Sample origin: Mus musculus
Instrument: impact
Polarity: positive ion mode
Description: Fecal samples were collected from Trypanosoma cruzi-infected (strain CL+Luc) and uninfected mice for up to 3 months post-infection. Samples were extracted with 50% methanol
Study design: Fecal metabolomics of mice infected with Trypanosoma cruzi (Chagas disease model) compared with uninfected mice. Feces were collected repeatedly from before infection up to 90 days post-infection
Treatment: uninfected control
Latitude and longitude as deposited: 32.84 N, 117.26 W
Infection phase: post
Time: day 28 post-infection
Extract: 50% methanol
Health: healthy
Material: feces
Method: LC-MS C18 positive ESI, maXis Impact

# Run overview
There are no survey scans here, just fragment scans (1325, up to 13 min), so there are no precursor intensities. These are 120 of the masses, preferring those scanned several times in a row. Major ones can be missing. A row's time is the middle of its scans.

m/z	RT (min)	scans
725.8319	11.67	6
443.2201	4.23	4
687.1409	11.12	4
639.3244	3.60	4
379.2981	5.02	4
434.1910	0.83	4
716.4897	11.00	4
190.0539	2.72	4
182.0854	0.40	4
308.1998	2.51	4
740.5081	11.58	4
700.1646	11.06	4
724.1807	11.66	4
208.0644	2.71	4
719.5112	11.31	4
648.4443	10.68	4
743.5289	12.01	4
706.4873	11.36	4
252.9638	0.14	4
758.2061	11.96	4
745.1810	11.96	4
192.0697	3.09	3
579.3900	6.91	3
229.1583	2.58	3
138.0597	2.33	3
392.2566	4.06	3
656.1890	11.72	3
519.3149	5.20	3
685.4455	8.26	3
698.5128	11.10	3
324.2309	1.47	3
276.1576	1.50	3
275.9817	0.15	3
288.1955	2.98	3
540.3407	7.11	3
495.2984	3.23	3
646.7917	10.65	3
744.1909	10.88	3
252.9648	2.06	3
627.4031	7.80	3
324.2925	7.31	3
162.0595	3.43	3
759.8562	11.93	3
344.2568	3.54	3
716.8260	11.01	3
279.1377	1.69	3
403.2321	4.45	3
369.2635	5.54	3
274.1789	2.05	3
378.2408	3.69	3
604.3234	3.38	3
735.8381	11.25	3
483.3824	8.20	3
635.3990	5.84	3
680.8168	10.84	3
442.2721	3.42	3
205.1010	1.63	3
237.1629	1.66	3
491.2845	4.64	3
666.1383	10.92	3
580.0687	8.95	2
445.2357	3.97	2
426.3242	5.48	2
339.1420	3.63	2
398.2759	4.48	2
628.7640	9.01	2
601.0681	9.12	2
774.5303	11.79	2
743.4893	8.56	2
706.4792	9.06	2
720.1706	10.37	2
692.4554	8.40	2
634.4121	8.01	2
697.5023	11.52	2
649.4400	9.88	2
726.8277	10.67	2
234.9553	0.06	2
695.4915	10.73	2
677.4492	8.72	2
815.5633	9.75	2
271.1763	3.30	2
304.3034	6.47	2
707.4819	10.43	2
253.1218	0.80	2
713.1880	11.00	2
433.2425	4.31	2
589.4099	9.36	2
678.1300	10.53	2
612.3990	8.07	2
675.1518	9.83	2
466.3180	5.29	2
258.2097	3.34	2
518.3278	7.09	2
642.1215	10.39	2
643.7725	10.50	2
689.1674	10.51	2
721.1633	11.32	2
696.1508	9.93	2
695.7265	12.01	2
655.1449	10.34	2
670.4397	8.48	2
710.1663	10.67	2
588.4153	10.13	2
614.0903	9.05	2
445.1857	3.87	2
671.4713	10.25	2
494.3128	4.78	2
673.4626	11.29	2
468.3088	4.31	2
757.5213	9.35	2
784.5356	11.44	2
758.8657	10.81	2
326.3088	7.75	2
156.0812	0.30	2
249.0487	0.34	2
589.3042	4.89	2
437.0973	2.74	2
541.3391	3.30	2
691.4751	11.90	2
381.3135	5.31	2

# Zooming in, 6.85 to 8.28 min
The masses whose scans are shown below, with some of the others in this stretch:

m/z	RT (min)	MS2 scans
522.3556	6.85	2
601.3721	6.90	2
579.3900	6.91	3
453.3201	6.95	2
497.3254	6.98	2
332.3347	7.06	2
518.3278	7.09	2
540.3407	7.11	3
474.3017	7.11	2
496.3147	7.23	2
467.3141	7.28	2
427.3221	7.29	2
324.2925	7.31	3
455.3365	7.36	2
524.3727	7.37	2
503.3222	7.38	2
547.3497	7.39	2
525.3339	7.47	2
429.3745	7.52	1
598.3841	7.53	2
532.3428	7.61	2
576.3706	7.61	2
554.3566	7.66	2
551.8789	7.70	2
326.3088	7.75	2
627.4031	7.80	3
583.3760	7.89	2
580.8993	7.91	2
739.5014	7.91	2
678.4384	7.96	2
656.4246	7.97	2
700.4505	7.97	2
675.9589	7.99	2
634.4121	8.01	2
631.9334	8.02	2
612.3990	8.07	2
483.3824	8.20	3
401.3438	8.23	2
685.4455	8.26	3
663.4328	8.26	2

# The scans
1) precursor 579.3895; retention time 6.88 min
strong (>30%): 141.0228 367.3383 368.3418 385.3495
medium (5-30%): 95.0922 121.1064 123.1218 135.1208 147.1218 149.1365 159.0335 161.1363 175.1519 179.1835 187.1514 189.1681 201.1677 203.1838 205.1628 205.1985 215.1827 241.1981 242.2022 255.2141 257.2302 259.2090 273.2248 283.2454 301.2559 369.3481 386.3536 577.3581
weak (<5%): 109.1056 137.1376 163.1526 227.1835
Ion formula probably C33H55O8+. This spectrum alone may not be enough to confirm it.
Fragment ions:
- 241.1981 C18H25+
- 283.2454 C21H31+
- 301.2559 C21H33O+
- 367.3383 C27H43+
- 385.3495 C27H45O+

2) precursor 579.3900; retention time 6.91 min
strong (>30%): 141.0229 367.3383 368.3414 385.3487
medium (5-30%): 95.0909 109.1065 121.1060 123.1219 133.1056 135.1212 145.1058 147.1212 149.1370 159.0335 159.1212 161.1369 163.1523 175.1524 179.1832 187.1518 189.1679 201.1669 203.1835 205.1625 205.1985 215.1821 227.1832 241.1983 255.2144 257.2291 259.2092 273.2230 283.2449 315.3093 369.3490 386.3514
Ion formula probably C33H55O8+. This spectrum alone may not be enough to confirm it.

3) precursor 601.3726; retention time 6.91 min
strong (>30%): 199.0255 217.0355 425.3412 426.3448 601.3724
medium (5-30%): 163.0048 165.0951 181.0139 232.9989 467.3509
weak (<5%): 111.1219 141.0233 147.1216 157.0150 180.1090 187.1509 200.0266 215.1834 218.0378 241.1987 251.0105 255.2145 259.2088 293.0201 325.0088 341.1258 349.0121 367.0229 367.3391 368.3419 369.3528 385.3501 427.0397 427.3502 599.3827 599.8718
Ion formula probably C33H54NaO8+. Another ion of the same compound would help confirm this.
Fragment ions:
- 181.0139 C8H5O5+
- 199.0255 C8H7O6+
- 217.0355 C8H9O7+
- 425.3412 C27H46NaO2+
- 467.3509 C29H48NaO3+
- 601.3724 C33H54NaO8+ precursor

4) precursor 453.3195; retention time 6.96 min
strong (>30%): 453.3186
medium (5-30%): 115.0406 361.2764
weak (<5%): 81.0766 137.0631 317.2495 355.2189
Ion formula probably C24H46NaO6+.
Fragment ions:
- 115.0406 C5H7O3+
- 317.2495 C21H33O2+
- 361.2764 C23H37O3+
- 453.3186 C24H46NaO6+ precursor

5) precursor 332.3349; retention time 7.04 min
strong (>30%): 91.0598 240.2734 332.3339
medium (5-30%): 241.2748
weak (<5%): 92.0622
Ion formula C23H42N+; adduct and structure open. A better scan would help confirm this. Much of the strong signal is not assigned to this ion.

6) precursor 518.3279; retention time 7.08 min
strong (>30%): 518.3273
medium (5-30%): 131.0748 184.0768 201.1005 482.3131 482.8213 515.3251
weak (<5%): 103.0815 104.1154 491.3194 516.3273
Ion formula probably C26H49NO7P+. A better scan would help confirm this.

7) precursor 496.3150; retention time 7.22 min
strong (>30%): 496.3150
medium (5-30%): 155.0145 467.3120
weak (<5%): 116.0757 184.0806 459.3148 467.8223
Ion formula probably C24H48O8P+. What was isolated is the M+1 isotope of that ion.

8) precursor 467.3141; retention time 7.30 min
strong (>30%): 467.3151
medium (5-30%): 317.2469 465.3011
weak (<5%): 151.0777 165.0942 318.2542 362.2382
Ion formula probably C28H44NaO4+. A better scan would help confirm this.

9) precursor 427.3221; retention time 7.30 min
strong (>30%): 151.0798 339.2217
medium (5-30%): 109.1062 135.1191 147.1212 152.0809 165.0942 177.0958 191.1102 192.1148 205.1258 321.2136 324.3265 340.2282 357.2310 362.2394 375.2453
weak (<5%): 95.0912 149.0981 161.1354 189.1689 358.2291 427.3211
Ion formula probably C28H43O3+. Much of the strong signal is not assigned to this ion.

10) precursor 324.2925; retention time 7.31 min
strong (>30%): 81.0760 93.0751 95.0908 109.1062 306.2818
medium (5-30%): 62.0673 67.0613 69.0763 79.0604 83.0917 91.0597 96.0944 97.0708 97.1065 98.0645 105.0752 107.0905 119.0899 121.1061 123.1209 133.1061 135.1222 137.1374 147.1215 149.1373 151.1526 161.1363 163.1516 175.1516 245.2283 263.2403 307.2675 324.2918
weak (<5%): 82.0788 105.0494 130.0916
Ion formula C20H38NO2+; adduct and structure open. A better scan would help confirm this. Much of the strong signal is not assigned to this ion.

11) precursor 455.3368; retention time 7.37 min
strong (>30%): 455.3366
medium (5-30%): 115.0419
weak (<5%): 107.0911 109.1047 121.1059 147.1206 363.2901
Ion formula C24H48NaO6+; adduct and structure open. A better scan would help confirm this.

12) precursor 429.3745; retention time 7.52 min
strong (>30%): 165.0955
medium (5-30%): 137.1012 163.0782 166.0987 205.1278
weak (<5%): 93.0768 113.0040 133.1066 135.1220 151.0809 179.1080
Ion formula probably C29H49O2+. A better scan would help confirm this. Much of the strong signal is not assigned to this ion.

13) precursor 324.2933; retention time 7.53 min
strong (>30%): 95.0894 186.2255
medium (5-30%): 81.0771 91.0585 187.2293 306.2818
Ion formula probably C20H38NO2+. A better scan would help confirm this. Much of the strong signal is not assigned to this ion.

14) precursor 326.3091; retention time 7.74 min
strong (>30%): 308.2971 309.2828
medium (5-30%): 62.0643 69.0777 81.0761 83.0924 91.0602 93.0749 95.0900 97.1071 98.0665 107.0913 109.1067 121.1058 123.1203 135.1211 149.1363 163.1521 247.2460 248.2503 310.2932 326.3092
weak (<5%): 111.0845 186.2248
Ion formula probably C20H40NO2+.

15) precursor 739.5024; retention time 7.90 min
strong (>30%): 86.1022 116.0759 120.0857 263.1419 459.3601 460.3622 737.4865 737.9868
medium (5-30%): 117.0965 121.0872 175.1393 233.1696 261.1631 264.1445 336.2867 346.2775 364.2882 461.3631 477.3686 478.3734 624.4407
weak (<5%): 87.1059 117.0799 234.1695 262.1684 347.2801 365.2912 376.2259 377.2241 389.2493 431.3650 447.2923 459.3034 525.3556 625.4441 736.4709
Ion formula probably C42H67N4O7+. A better scan would help confirm this.

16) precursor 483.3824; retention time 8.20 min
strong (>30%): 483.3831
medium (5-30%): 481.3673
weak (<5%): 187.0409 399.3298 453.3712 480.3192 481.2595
Ion formula probably C30H52NaO3+. A better scan would help confirm this.

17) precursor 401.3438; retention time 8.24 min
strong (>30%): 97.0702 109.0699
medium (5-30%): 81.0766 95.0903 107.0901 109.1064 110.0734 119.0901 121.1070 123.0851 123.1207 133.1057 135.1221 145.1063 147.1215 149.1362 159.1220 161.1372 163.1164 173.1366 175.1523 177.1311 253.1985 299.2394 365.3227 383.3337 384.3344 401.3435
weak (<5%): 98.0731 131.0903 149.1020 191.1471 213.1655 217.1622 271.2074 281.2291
Likely formula C27H44O2 ([M+H]+, ion C27H45O2+). Much of the strong signal is not assigned to this ion.

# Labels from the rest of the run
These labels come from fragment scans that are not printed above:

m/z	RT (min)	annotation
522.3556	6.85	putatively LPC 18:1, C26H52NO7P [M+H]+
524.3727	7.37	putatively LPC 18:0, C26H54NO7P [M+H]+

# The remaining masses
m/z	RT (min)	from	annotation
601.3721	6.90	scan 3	tentatively C33H54NaO8+
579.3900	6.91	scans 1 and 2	tentatively C33H55O8+
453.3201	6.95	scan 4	tentatively C24H46NaO6+
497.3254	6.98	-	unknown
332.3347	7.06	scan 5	probably C23H42N+ (the spectrum may be mixed)
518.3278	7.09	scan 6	tentatively C26H49NO7P+, in a PEG-type series, so probably a contaminant
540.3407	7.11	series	probably an ethoxylated polymer, one of a series 44.026 Da apart in neutral mass
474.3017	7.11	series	probably an ethoxylated polymer, one of a series 44.026 Da apart in neutral mass
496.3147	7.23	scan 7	perhaps an isotope peak of C24H48O8P+, in a PEG-type series, so probably a contaminant
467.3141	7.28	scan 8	tentatively C28H44NaO4+
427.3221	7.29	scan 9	tentatively C28H43O3+ (the spectrum may be mixed)
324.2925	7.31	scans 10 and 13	probably C20H38NO2+ (the spectrum may be mixed)
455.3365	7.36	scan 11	probably C24H48NaO6+
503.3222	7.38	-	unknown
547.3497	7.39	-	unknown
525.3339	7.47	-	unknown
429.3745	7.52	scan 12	tentatively C29H49O2+ (the spectrum may be mixed)
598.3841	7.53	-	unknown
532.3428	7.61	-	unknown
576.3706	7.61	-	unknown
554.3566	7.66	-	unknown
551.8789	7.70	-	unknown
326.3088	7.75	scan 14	tentatively C20H40NO2+
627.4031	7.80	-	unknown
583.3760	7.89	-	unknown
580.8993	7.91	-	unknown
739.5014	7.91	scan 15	tentatively C42H67N4O7+
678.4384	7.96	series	probably an ethoxylated polymer, one of a series 44.026 Da apart in neutral mass
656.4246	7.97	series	probably an ethoxylated polymer, one of a series 44.026 Da apart in neutral mass
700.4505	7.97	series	probably an ethoxylated polymer, one of a series 44.026 Da apart in neutral mass
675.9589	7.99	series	probably an ethoxylated polymer, one of a series 44.026 Da apart in neutral mass
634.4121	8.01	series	probably an ethoxylated polymer, one of a series 44.026 Da apart in neutral mass
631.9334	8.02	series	probably an ethoxylated polymer, one of a series 44.026 Da apart in neutral mass
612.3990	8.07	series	probably an ethoxylated polymer, one of a series 44.026 Da apart in neutral mass
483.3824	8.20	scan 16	tentatively C30H52NaO3+
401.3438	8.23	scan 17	probably C27H44O2 [M+H]+ (the spectrum may be mixed)
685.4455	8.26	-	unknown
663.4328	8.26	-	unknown